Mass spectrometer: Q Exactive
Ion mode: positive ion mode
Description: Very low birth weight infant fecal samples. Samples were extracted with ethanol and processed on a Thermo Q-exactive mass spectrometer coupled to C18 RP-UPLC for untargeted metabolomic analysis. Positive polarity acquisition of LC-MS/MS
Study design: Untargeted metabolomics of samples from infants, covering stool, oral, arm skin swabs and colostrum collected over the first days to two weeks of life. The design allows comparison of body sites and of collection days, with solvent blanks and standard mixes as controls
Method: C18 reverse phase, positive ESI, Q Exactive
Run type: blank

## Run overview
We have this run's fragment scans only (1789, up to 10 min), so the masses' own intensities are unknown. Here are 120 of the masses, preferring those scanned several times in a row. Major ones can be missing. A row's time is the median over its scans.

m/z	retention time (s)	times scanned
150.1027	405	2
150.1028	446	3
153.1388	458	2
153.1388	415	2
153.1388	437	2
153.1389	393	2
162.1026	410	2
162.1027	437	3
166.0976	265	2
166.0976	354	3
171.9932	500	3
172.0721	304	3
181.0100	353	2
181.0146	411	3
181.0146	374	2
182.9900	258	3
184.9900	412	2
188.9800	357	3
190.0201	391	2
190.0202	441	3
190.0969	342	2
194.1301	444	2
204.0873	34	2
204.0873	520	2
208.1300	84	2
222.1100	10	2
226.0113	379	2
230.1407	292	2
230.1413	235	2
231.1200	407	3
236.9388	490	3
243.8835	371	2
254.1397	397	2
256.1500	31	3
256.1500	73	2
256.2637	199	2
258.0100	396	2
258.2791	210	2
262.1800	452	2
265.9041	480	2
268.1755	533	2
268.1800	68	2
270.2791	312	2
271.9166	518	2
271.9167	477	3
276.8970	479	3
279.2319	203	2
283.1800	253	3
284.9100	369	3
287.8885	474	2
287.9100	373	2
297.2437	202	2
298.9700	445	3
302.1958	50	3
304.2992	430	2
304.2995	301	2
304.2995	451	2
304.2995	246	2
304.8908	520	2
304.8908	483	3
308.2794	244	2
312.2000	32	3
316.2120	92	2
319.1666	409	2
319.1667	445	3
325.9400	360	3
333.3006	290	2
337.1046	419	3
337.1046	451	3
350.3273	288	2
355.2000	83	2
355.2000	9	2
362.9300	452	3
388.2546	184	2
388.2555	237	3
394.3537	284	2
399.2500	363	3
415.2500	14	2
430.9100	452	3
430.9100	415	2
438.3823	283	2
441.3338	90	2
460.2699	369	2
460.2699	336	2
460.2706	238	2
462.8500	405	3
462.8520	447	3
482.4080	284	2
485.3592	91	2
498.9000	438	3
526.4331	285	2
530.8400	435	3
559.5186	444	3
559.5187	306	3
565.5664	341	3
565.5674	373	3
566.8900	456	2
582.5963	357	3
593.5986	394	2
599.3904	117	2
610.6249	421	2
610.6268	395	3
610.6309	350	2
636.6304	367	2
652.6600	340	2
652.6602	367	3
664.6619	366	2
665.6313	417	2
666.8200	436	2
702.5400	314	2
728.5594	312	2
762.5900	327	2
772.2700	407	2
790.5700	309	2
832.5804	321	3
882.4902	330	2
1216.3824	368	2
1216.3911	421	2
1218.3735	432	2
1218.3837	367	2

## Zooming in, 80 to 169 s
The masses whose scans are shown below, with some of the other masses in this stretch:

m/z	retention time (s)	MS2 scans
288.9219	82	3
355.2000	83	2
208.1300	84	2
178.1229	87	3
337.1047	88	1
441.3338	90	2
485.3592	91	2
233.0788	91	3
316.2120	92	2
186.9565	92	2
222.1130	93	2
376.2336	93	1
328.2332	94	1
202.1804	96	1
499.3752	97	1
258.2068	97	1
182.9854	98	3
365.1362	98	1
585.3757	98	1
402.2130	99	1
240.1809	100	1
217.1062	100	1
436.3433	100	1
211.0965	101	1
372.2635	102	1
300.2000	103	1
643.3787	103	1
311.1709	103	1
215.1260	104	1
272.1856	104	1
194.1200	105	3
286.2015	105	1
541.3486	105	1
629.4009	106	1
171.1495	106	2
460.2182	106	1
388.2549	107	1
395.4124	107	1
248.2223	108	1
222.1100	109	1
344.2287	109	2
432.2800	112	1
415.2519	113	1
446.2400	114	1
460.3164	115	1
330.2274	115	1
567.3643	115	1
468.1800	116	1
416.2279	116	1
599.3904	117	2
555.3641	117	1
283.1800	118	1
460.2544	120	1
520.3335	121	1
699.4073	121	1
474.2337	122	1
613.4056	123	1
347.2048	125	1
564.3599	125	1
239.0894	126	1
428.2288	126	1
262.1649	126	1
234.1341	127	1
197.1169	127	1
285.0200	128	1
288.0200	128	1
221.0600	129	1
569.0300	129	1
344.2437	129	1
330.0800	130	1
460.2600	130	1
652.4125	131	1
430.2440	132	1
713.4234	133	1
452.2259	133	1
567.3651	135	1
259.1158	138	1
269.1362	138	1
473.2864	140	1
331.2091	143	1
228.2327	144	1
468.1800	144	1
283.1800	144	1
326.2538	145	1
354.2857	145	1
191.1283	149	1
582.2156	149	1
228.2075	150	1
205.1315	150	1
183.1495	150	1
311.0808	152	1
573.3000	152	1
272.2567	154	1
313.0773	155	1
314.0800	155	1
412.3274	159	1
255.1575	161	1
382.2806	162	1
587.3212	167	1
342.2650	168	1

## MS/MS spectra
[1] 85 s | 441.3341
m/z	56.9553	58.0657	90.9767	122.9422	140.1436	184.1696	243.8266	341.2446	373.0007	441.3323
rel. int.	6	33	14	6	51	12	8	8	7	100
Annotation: Likely formula C24H44N2O5 ([M+H]+, ion C24H45N2O5+).
Assigned peaks: 441.3323 C24H45N2O5+ (precursor); 341.2446 C18H33N2O4+; 184.1696 C11H22NO+; 140.1436 C9H18N+; 58.0657 C3H8N+

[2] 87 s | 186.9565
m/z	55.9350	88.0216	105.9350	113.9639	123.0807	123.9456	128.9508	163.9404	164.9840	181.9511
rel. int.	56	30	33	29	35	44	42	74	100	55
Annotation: Likely inorganic or metal-containing ion.

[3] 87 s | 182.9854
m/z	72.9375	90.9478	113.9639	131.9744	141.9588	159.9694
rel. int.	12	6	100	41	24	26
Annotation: Likely inorganic or metal-containing ion.

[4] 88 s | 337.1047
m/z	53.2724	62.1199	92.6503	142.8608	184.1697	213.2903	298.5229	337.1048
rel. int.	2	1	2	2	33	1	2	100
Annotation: Ion formula probably C15H22KO6+. This ion alone may not settle the call.

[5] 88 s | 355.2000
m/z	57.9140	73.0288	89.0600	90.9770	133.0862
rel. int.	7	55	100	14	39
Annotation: By mass alone: 133.0862 C6H13O3+, 89.0600 C4H9O2+, 73.0288 C3H5O2+. Commonly read as 133.0862 (polyethylene glycol unit), 89.0600 (polyethylene glycol unit), though other structures fit. Formula: undetermined. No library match.

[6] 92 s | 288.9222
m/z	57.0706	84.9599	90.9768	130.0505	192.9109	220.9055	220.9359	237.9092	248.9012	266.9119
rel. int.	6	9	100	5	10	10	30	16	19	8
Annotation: Likely inorganic or metal-containing ion.

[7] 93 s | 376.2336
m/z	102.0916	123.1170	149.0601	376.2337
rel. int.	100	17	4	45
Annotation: Ion formula probably C18H34NO7+.
Assigned peaks: 376.2337 C18H34NO7+ (precursor); 149.0601 C9H9O2+; 123.1170 C9H15+; 102.0916 C5H12NO+

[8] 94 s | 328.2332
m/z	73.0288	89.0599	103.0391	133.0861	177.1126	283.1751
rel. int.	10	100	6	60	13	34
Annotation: [M+NH4]+ of C14H30O7; best candidate, uncertain: CCOCCOCCOCCOCCOCCOCCO. Likely class: Organooxygen compounds.
Assigned peaks: 283.1751 C12H27O7+ (loss of C2H7N); 177.1126 C8H17O4+; 133.0861 C6H13O3+; 103.0391 C4H7O3+; 89.0599 C4H9O2+; 73.0288 C3H5O2+
Possible structures for C14H30O7 [M+NH4]+ (probability): CCOCCOCCOCCOCCOCCOCCO, p=61%; not listed, p=39%

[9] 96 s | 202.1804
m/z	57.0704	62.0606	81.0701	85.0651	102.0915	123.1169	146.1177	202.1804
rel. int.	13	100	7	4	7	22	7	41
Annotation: Likely 4-Hydroxy-1-(2-hydroxyethyl)-2,2,6,6-tetramethylpiperidine, CC1(C)CC(O)CC(C)(C)N1CCO (C11H23NO2, [M+H]+).
Assigned peaks: 202.1804 C11H24NO2+ (precursor); 146.1177 C7H16NO2+ (loss of C4H8); 123.1169 C9H15+; 102.0915 C5H12NO+; 85.0651 C5H9O+; 81.0701 C6H9+; 62.0606 C2H8NO+; 57.0704 C4H9+
Possible structures for C11H23NO2 [M+H]+ (probability): 4-Hydroxy-1-(2-hydroxyethyl)-2,2,6,6-tetramethylpiperidine, CC1(C)CC(O)CC(C)(C)N1CCO, p=85%; not listed, p=15%

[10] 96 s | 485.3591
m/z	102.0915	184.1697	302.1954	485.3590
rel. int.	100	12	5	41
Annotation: Likely CC1(C)CC(OC(=O)CCC(=O)OC2CC(C)(C)N(CCO)C(C)(C)C2)CC(C)(C)N1CCO (C26H48N2O6, [M+H]+). Likely class: Piperidines.
Assigned peaks: 485.3590 C26H49N2O6+ (precursor); 302.1954 C15H28NO5+ (piece *OC(=O)CCC(=O)OC1CC(C)(C)N(CCO)C(C)(C)C1); 184.1697 C11H22NO+ (piece *C1CC(C)(C)N(CCO)C(C)(C)C1); 102.0915 C5H12NO+
Possible structures for C26H48N2O6 [M+H]+ (probability): CC1(C)CC(OC(=O)CCC(=O)OC2CC(C)(C)N(CCO)C(C)(C)C2)CC(C)(C)N1CCO, p=71%; CCON1C(C)(C)CC(OC(=O)CCC(=O)OC2CC(C)(C)N(OCC)C(C)(C)C2)CC1(C)C, p=4%; not listed, p=25%

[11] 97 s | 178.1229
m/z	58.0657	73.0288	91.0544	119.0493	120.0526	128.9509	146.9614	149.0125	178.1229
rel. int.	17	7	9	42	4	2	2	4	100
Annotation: Likely formula C11H16NO ([M]+, ion C11H16NO+).
Assigned peaks: 178.1229 C11H16NO+ (precursor); 119.0493 C8H7O+ (loss of C3H9N); 91.0544 C7H7+ (loss of C4H9NO); 58.0657 C3H8N+
Possible structures for C11H16NO [M]+ (probability): trimethyl(phenacyl)azanium, C[N+](C)(C)CC(=O)c1ccccc1, p=52%; not listed, p=48%

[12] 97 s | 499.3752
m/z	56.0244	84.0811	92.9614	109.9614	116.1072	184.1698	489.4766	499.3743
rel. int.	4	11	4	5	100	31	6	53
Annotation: Ion formula probably C27H51N2O6+.
Assigned peaks: 499.3743 C27H51N2O6+ (precursor); 184.1698 C11H22NO+; 116.1072 C6H14NO+; 84.0811 C5H10N+
Possible structures for C27H50N2O6 [M+H]+ (probability): CCCON1C(C(C)C)CC(OC(=O)CC(=O)OC2CC(C(C)C)N(OC)C(C)(C)C2)CC1(C)C, p=12%; CCCON1C(C)(C)CC(OC(=O)CC(=O)OC2CC(C)(C)N(OCCC)C(C)(C)C2)CC1(C)C, p=8%; CC1(C)CC(OC(=O)CCCC(=O)OC2CC(C)(C)N(CCO)C(C)(C)C2)CC(C)(C)N1CCO (in silico), p=3%; not listed, p=77%

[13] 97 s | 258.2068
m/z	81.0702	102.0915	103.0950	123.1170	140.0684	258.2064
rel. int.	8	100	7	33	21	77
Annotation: Likely formula C14H27NO3 ([M+H]+, ion C14H28NO3+).
Assigned peaks: 258.2064 C14H28NO3+ (precursor); 123.1170 C9H15+; 102.0915 C5H12NO+; 81.0702 C6H9+
Possible structures for C14H27NO3 [M+H]+ (probability): CCC(=O)OC1CC(C)(C)N(CCO)C(C)(C)C1 (in silico), p=6%; CCOC(=O)C1CC(C)(C)N(CCO)C(C)(C)C1, p=6%; not listed, p=88%

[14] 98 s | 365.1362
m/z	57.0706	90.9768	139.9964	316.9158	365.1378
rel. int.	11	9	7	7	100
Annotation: Ion formula probably C20H22NaO5+.

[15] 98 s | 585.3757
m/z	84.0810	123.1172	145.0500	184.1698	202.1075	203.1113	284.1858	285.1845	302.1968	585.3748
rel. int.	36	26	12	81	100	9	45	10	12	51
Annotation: Likely formula C30H52N2O9 ([M+H]+, ion C30H53N2O9+). This scan alone may not settle the call.
Assigned peaks: 585.3748 C30H53N2O9+ (precursor); 302.1968 C15H28NO5+; 285.1845 C19H25O2+; 284.1858 C15H26NO4+; 202.1075 C9H16NO4+; 184.1698 C11H22NO+; 145.0500 C6H9O4+; 123.1172 C9H15+; 84.0810 C5H10N+
Possible structures for C30H52N2O9 [M+H]+ (probability): CC1(C)CC(O)CC(C)(C)N1CCOC(=O)CCC(=O)OC1CC(C)(C)N(CCOC(=O)CCC(=O)O)C(C)(C)C1 (in silico), p=12%; not listed, p=88%

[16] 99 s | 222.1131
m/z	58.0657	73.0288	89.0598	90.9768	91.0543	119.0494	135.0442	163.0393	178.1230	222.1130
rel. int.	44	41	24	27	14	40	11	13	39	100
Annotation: Ion formula probably C12H16NO3+.
Assigned peaks: 222.1130 C12H16NO3+ (precursor); 178.1230 C11H16NO+ (loss of CO2); 163.0393 C9H7O3+ (loss of C3H9N); 135.0442 C8H7O2+ (loss of C4H9NO); 119.0494 C8H7O+; 91.0543 C7H7+; 73.0288 C3H5O2+; 58.0657 C3H8N+

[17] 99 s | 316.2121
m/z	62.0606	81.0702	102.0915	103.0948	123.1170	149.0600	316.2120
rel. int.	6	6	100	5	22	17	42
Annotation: Likely formula C16H29NO5 ([M+H]+, ion C16H30NO5+). Likely class: Fatty Acyls.
Assigned peaks: 316.2120 C16H30NO5+ (precursor); 149.0600 C9H9O2+; 123.1170 C9H15+; 102.0915 C5H12NO+; 81.0702 C6H9+; 62.0606 C2H8NO+
Possible structures for C16H29NO5 [M+H]+ (probability): COC(=O)CCC(=O)OCCN1C(C)(C)CC(O)CC1(C)C, p=11%; CC1(C)CC(OC(=O)CCCC(=O)O)CC(C)(C)N1CCO (in silico), p=3%; COC(=O)CCC(=O)OC1CC(C)(C)N(CCO)C(C)(C)C1 (in silico), p=3%; not listed, p=83%

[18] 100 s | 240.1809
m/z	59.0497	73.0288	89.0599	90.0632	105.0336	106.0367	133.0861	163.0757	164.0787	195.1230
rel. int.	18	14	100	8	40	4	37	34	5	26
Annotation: Ion formula probably C10H26NO5+. Likely class: Organooxygen compounds.
Assigned peaks: 195.1230 C8H19O5+ (loss of C2H7N); 89.0599 C4H9O2+; 73.0288 C3H5O2+; 59.0497 C3H7O+
Possible structures for C10H22O5 [M+NH4]+ (probability): 3,6,9,12-Tetraoxatetradecan-1-ol, CCOCCOCCOCCOCCO, p=26%; Tetraglyme, COCCOCCOCCOCCOC, p=5%; not listed, p=69%

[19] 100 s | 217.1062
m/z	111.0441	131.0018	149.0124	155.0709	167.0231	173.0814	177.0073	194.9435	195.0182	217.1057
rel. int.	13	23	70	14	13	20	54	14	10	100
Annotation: By mass alone: 155.0709 C8H11O3+, 111.0441 C6H7O2+. Formula: undetermined. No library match.

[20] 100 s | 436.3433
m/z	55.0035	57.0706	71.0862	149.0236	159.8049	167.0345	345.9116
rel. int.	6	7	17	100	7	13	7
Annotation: Likely formula C26H42O4 ([M+NH4]+, ion C26H46NO4+). Likely class: Benzene and substituted derivatives.
Assigned peaks: 167.0345 C8H7O4+; 149.0236 C8H5O3+; 71.0862 C5H11+; 57.0706 C4H9+
Possible structures for C26H42O4 [M+NH4]+ (probability): Dinonyl phthalate, CCCCCCCCCOC(=O)c1ccccc1C(=O)OCCCCCCCCC, p=11%; Octyl decyl phthalate, CCCCCCCCCCOC(=O)c1ccccc1C(=O)OCCCCCCCC, p=5%; 1-O-heptyl 2-O-undecyl benzene-1,2-dicarboxylate, CCCCCCCCCCCOC(=O)c1ccccc1C(=O)OCCCCCCC, p=4%; bis(2-ethylheptyl) benzene-1,2-dicarboxylate, CCCCCC(CC)COC(=O)c1ccccc1C(=O)OCC(CC)CCCCC, p=3%; not listed, p=77%

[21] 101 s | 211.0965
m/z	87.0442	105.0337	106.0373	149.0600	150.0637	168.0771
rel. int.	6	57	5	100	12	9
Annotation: Tentatively 2-(2-Hydroxyethoxy)ethyl benzoate, O=C(OCCOCCO)c1ccccc1 or a related isomer (C11H14O4, [M+H]+). Likely class: Benzene and substituted derivatives.
Assigned peaks: 149.0600 C9H9O2+ (loss of C2H6O2); 105.0337 C7H5O+; 87.0442 C4H7O2+
Possible structures for C11H14O4 [M+H]+ (probability): 2-(2-Hydroxyethoxy)ethyl benzoate, O=C(OCCOCCO)c1ccccc1, p=44%; not listed, p=56%

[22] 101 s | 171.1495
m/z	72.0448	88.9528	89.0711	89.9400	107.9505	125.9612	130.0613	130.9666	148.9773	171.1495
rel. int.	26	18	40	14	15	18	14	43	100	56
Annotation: Ion formula probably C9H19N2O+. Much of the strong signal is not assigned to this ion.

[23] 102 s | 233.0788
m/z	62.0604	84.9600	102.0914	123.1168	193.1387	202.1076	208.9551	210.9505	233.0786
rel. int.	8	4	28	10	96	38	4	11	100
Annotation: Composition C11H14NaO4+; not identified further. This ion alone may not settle the call. Much of the strong signal is not assigned to this ion.

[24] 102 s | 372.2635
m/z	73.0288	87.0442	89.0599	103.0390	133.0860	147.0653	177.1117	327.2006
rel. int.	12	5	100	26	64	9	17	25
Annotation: By mass alone: 103.0390 C4H7O3+, 89.0599 C4H9O2+, 73.0288 C3H5O2+. Commonly read as 89.0599 (polyethylene glycol unit), though other structures fit. Formula: undetermined. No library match.

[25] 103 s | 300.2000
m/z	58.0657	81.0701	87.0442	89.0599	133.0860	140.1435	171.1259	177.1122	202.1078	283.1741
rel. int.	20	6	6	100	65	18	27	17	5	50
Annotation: Composition C12H30NO7+; not identified further. Likely class: Organooxygen compounds.
Assigned peaks: 283.1741 C12H27O7+ (loss of NH3); 202.1078 C9H16NO4+; 133.0860 C6H13O3+; 89.0599 C4H9O2+; 87.0442 C4H7O2+; 81.0701 C6H9+

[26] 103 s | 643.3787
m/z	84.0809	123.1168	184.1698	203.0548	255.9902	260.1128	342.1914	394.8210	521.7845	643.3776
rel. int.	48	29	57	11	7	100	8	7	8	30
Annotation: By mass alone: 123.1168 C9H15+, 84.0809 C5H10N+. Commonly read as 84.0809 (lysine or pipecolate immonium), though other structures fit. Candidate ion formulas, none certain: C32H55N2O11+, score 0.10. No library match.

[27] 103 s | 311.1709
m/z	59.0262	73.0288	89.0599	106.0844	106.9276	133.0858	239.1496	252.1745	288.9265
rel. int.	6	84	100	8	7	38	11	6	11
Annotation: Tentatively O=COCCOCCOCCOCCOCCOCCO or a related isomer (C13H26O8, [M+H]+). Likely class: Carboxylic acids and derivatives.
Assigned peaks: 239.1496 C10H23O6+ (loss of C3H4O2); 133.0858 C6H13O3+; 89.0599 C4H9O2+; 73.0288 C3H5O2+
Possible structures for C13H26O8 [M+H]+ (probability): O=COCCOCCOCCOCCOCCOCCO, p=41%; O=C(O)CCOCCOCCOCCOCCOCCO, p=3%; not listed, p=56%

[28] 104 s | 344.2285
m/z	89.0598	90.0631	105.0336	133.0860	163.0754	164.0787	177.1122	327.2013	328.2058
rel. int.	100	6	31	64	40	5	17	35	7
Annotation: Likely heptaethylene glycol, OCCOCCOCCOCCOCCOCCOCCO (C14H30O8, [M+NH4]+). Likely class: Organooxygen compounds.
Assigned peaks: 327.2013 C14H31O8+ (loss of NH3); 177.1122 C8H17O4+ (piece *CCOCCOCCOCCO); 163.0754 C10H11O2+; 133.0860 C6H13O3+ (piece *CCOCCOCCO); 105.0336 C7H5O+; 89.0598 C4H9O2+ (piece *CCOCCO)
Possible structures for C14H30O8 [M+NH4]+ (probability): heptaethylene glycol, OCCOCCOCCOCCOCCOCCOCCO, p=88%; not listed, p=12%

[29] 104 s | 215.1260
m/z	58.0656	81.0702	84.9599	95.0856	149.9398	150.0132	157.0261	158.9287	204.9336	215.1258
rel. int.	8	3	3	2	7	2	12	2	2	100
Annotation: By mass alone: 95.0856 C7H11+, 58.0656 C3H8N+. Formula: undetermined. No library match.

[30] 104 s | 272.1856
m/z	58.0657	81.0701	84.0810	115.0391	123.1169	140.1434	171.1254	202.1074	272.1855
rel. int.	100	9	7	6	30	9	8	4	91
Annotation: Likely formula C14H25NO4 ([M+H]+, ion C14H26NO4+). Likely class: Fatty Acyls.
Assigned peaks: 272.1855 C14H26NO4+ (precursor); 202.1074 C9H16NO4+ (loss of C5H10); 140.1434 C9H18N+; 123.1169 C9H15+; 115.0391 C5H7O3+; 84.0810 C5H10N+; 81.0701 C6H9+; 58.0657 C3H8N+
Possible structures for C14H25NO4 [M+H]+ (probability): COC(=O)CCC(=O)OC1CC(C)(C)NC(C)(C)C1, p=25%; CC1(C)CC(OC(=O)CCCC(=O)O)CC(C)(C)N1, p=23%; CC(CC(=O)OC1CC(C)(C)NC(C)(C)C1)C(=O)O, p=4%; not listed, p=48%

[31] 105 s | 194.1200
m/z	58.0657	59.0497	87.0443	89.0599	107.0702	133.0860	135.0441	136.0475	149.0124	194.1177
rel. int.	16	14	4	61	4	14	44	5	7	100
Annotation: Likely formula C11H15NO2 ([M+H]+, ion C11H16NO2+).
Assigned peaks: 194.1177 C11H16NO2+ (precursor); 135.0441 C8H7O2+ (loss of C3H9N); 87.0443 C4H7O2+; 59.0497 C3H7O+; 58.0657 C3H8N+

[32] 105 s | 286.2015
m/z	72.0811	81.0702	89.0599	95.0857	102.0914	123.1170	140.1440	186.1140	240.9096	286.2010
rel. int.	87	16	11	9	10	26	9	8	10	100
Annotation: Ion formula probably C15H28NO4+.
Assigned peaks: 286.2010 C15H28NO4+ (precursor); 140.1440 C9H18N+; 123.1170 C9H15+; 102.0914 C5H12NO+; 95.0857 C7H11+; 81.0702 C6H9+; 72.0811 C4H10N+

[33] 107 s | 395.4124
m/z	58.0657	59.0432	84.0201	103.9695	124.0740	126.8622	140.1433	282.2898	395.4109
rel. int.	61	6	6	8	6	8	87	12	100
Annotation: Likely HALS: 61260-55-7, CC1(C)CC(NCCCCCCNC2CC(C)(C)NC(C)(C)C2)CC(C)(C)N1 (C24H50N4, [M+H]+). Likely class: Piperidines.
Assigned peaks: 395.4109 C24H51N4+ (precursor); 282.2898 C17H36N3+; 140.1433 C9H18N+ (piece *C1CC(C)(C)NC(C)(C)C1); 58.0657 C3H8N+
Possible structures for C24H50N4 [M+H]+ (probability): HALS: 61260-55-7, CC1(C)CC(NCCCCCCNC2CC(C)(C)NC(C)(C)C2)CC(C)(C)N1, p=77%; CC1NC(C)(C)CC(NCCCCCCNC2CC(C)(C)NC(C)C2C)C1C, p=3%; CCCCCC(N)N(C1CC(C)(C)NC(C)(C)C1)C1CC(C)(C)NC(C)(C)C1, p=3%; not listed, p=17%

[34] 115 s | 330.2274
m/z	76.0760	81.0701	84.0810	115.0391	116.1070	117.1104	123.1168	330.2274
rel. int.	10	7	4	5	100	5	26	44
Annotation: Likely formula C17H31NO5 ([M+H]+, ion C17H32NO5+). Likely class: Fatty Acyls.
Assigned peaks: 330.2274 C17H32NO5+ (precursor); 123.1168 C9H15+; 116.1070 C6H14NO+; 115.0391 C5H7O3+; 84.0810 C5H10N+; 81.0701 C6H9+; 76.0760 C3H10NO+
Possible structures for C17H31NO5 [M+H]+ (probability): COCCN1C(C)(C)CC(OC(=O)CCCC(=O)O)CC1(C)C (in silico), p=9%; COCCN1C(C)(C)CC(OC(=O)CCC(=O)OC)CC1(C)C (in silico), p=6%; not listed, p=85%

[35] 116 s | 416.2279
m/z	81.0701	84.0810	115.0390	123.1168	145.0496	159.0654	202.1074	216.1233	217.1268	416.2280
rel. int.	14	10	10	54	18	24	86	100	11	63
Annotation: Likely formula C20H33NO8 ([M+H]+, ion C20H34NO8+).
Assigned peaks: 416.2280 C20H34NO8+ (precursor); 216.1233 C10H18NO4+; 202.1074 C9H16NO4+; 159.0654 C7H11O4+; 145.0496 C6H9O4+; 123.1168 C9H15+; 115.0390 C5H7O3+; 84.0810 C5H10N+; 81.0701 C6H9+

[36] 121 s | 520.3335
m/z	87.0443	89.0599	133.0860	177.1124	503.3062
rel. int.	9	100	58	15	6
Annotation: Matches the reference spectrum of undecaethylene glycol. Formula C22H46O12, ion [M+NH4]+, structure OCCOCCOCCOCCOCCOCCOCCOCCOCCOCCOCCO. Compound class: Organooxygen compounds.
Assigned peaks: 503.3062 C22H47O12+ (loss of NH3); 177.1124 C8H17O4+ (piece *CCOCCOCCOCCO); 133.0860 C6H13O3+ (piece *CCOCCOCCO); 89.0599 C4H9O2+ (piece *CCOCCO); 87.0443 C4H7O2+

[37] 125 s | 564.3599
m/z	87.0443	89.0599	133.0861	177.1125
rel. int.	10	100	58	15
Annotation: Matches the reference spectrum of dodecaethylene glycol. Formula C24H50O13, ion [M+NH4]+, structure OCCOCCOCCOCCOCCOCCOCCOCCOCCOCCOCCOCCO. No standard was run, so an isomer is possible. Class: Organic oxygen compounds > Organooxygen compounds.
Assigned peaks: 177.1125 C8H17O4+ (piece *CCOCCOCCOCCO); 133.0861 C6H13O3+ (piece *CCOCCOCCO); 89.0599 C4H9O2+ (piece *CCOCCO); 87.0443 C4H7O2+

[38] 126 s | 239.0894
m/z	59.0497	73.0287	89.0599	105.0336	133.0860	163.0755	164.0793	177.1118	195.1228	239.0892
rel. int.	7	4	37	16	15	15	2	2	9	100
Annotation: [M+Na]+ of C10H16O5; best candidate, uncertain: Lactone G (AA-DEG), O=C1CCCCC(=O)OCCOCCO1. This ion alone may not settle the call.
Assigned peaks: 239.0892 C10H16NaO5+ (precursor); 163.0755 C10H11O2+; 133.0860 C6H13O3+; 105.0336 C7H5O+; 89.0599 C4H9O2+; 73.0287 C3H5O2+; 59.0497 C3H7O+

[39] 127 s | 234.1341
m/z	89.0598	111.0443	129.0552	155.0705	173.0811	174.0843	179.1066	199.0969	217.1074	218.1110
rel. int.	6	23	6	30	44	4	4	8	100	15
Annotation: Elutes with scan 38, and the two masses fit one molecule, C10H16O5, as [M+Na]+ there and [M+NH4]+ here. The ion is then C10H20NO5+.
Assigned peaks: 217.1074 C10H17O5+ (loss of NH3); 199.0969 C10H15O4+ (loss of H2O + NH3); 173.0811 C8H13O4+ (loss of C2H7NO); 155.0705 C8H11O3+; 129.0552 C6H9O3+; 111.0443 C6H7O2+; 89.0598 C4H9O2+

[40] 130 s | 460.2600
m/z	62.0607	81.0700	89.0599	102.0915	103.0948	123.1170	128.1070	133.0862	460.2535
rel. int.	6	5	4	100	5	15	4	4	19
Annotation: By mass alone: 123.1170 C9H15+, 102.0915 C5H12NO+, 62.0607 C2H8NO+. Candidate ion formulas, none certain: C26H39NO4P+, score 0.09. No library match.

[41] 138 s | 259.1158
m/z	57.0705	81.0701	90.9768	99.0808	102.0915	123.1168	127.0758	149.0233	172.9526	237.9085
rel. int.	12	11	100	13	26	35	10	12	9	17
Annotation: By mass alone: 123.1168 C9H15+, 102.0915 C5H12NO+, 99.0808 C6H11O+, 81.0701 C6H9+, 57.0705 C4H9+. Formula: undetermined. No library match.

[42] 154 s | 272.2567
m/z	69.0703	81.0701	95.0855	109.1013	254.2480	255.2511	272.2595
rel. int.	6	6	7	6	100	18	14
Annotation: Likely formula C16H33NO2 ([M+H]+, ion C16H34NO2+).
Assigned peaks: 272.2595 C16H34NO2+ (precursor); 254.2480 C16H32NO+ (loss of H2O); 109.1013 C8H13+; 95.0855 C7H11+; 81.0701 C6H9+; 69.0703 C5H9+

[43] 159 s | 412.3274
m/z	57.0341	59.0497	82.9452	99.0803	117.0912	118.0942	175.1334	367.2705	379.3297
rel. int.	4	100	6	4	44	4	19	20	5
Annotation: Likely formula C20H42O7 ([M+NH4]+, ion C20H46NO7+). Likely class: Organooxygen compounds.
Assigned peaks: 367.2705 C18H39O7+ (loss of C2H7N); 175.1334 C9H19O3+; 117.0912 C6H13O2+; 99.0803 C6H11O+; 59.0497 C3H7O+; 57.0341 C3H5O+
Possible structures for C20H42O7 [M+NH4]+ (probability): CCOC(C)COC(C)COC(C)COC(C)COC(C)COC(C)CO, p=24%; CCOCC(C)OCC(C)OCC(C)OCC(C)OCC(C)OCC(C)O, p=20%; not listed, p=56%

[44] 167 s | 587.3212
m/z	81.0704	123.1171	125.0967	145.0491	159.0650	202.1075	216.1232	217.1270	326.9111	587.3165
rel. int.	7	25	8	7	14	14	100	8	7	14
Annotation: By mass alone: 125.0967 C8H13O+, 123.1171 C9H15+, 81.0704 C6H9+. Formula: undetermined. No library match.

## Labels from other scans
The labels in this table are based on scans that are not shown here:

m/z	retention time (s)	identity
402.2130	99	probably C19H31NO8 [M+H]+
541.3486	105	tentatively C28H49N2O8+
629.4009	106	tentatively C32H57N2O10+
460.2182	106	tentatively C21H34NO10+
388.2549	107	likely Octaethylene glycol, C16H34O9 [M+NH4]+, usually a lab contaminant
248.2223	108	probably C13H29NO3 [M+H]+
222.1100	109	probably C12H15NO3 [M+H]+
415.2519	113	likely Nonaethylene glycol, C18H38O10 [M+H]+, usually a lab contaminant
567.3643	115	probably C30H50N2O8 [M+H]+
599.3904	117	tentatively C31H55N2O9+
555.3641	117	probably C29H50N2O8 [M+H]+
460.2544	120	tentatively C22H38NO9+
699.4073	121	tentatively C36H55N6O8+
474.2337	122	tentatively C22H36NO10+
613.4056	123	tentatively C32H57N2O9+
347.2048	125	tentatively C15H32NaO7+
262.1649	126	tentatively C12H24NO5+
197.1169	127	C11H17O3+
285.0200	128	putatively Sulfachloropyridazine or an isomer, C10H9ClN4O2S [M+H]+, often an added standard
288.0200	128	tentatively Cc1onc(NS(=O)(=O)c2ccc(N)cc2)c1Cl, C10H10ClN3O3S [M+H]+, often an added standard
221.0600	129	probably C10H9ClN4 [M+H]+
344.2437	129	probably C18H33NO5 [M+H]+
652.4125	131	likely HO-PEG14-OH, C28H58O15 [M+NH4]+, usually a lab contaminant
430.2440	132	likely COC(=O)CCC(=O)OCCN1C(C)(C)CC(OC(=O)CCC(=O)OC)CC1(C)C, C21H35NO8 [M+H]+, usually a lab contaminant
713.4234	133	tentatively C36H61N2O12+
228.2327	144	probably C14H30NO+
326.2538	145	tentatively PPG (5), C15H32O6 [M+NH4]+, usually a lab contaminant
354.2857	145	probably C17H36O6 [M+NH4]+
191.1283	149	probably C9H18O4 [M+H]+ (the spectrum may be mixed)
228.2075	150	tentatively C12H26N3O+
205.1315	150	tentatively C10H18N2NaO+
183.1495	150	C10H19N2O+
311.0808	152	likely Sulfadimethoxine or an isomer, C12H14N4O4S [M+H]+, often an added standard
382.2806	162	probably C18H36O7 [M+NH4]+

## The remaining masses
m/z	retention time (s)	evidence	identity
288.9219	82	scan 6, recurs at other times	probably an inorganic or metal-containing ion (perhaps background, or a peak's tail)
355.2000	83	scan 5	unlabelled
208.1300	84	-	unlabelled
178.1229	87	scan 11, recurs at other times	probably C11H16NO [M]+ (perhaps background, or a peak's tail)
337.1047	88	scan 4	tentatively C15H22KO6+
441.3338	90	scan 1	probably C24H44N2O5 [M+H]+
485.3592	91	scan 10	likely CC1(C)CC(OC(=O)CCC(=O)OC2CC(C)(C)N(CCO)C(C)(C)C2)CC(C)(C)N1CCO, C26H48N2O6 [M+H]+, usually a lab contaminant
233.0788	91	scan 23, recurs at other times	probably C11H14NaO4+ (the spectrum may be mixed) (perhaps background, or a peak's tail)
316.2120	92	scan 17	probably C16H29NO5 [M+H]+
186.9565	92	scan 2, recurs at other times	probably an inorganic or metal-containing ion (perhaps background, or a peak's tail)
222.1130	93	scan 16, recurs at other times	tentatively C12H16NO3+ (perhaps background, or a peak's tail)
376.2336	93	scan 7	tentatively C18H34NO7+
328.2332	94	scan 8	tentatively CCOCCOCCOCCOCCOCCOCCO, C14H30O7 [M+NH4]+, usually a lab contaminant
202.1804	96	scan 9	likely 4-Hydroxy-1-(2-hydroxyethyl)-2,2,6,6-tetramethylpiperidine, C11H23NO2 [M+H]+, usually a lab contaminant
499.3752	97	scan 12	tentatively C27H51N2O6+
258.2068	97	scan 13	probably C14H27NO3 [M+H]+
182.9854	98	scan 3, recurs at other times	probably an inorganic or metal-containing ion (perhaps background, or a peak's tail)
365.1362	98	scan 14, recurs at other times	tentatively C20H22NaO5+ (perhaps background, or a peak's tail)
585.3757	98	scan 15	probably C30H52N2O9 [M+H]+
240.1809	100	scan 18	tentatively C10H26NO5+
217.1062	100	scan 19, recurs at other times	unlabelled (perhaps background, or a peak's tail)
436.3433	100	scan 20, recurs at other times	probably C26H42O4 [M+NH4]+ (perhaps background, or a peak's tail)
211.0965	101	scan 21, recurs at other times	tentatively 2-(2-Hydroxyethoxy)ethyl benzoate or an isomer, C11H14O4 [M+H]+, usually a lab contaminant (perhaps background, or a peak's tail)
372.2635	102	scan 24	unlabelled
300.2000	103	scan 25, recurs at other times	C12H30NO7+ (perhaps background, or a peak's tail)
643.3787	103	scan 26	unlabelled
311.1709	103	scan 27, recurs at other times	tentatively O=COCCOCCOCCOCCOCCOCCO or an isomer, C13H26O8 [M+H]+, usually a lab contaminant (perhaps background, or a peak's tail)
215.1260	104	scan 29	unlabelled
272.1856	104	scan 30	probably C14H25NO4 [M+H]+
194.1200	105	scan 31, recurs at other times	probably C11H15NO2 [M+H]+ (perhaps background, or a peak's tail)
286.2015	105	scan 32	tentatively C15H28NO4+
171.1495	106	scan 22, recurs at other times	tentatively C9H19N2O+ (the spectrum may be mixed) (perhaps background, or a peak's tail)
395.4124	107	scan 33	likely HALS: 61260-55-7, C24H50N4 [M+H]+, usually a lab contaminant
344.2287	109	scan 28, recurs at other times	likely heptaethylene glycol, C14H30O8 [M+NH4]+, usually a lab contaminant (perhaps background, or a peak's tail)
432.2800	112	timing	probably [M+NH4]+ of the molecule that gives 415.2519 (likely Nonaethylene glycol), usually a lab contaminant
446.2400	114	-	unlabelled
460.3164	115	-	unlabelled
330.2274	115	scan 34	probably C17H31NO5 [M+H]+
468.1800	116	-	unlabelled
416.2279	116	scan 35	probably C20H33NO8 [M+H]+
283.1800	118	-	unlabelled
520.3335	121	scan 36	putatively undecaethylene glycol, C22H46O12 [M+NH4]+, usually a lab contaminant
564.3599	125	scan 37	putatively dodecaethylene glycol, C24H50O13 [M+NH4]+, usually a lab contaminant
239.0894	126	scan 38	tentatively Lactone G (AA-DEG), C10H16O5 [M+Na]+, usually a lab contaminant
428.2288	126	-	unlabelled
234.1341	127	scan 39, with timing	probably [M+NH4]+ of the molecule that gives 239.0894 (tentatively Lactone G (AA-DEG)), usually a lab contaminant
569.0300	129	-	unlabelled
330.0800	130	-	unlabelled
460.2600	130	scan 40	unlabelled
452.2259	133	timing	probably [M+Na]+ of the molecule that gives 430.2440 (C21H35NO8), usually a lab contaminant
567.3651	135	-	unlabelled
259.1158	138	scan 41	unlabelled
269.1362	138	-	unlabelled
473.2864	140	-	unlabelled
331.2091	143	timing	probably [M+Na]+ of the molecule that gives 326.2538 (tentatively PPG (5)), usually a lab contaminant
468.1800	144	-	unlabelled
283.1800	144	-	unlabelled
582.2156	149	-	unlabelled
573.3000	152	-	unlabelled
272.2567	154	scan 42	probably C16H33NO2 [M+H]+
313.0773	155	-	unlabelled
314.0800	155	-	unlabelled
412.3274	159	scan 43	probably C20H42O7 [M+NH4]+
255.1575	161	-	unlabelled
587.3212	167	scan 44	unlabelled
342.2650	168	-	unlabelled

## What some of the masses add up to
- At 113 s, 2 masses probably come from one molecule, likely Nonaethylene glycol (C18H38O10), usually a lab contaminant: 415.2519 [M+H]+ and 432.2800 [M+NH4]+.
- At 126 s, 2 masses probably come from one molecule, tentatively Lactone G (AA-DEG) (C10H16O5), usually a lab contaminant: 239.0894 [M+Na]+ and 234.1341 [M+NH4]+.
- At 132 s, 2 masses probably come from one molecule, likely COC(=O)CCC(=O)OCCN1C(C)(C)CC(OC(=O)CCC(=O)OC)CC1(C)C (C21H35NO8), usually a lab contaminant: 430.2440 [M+H]+ and 452.2259 [M+Na]+.
- At 145 s, 2 masses probably come from one molecule, tentatively PPG (5) (C15H32O6), usually a lab contaminant: 326.2538 [M+NH4]+ and 331.2091 [M+Na]+.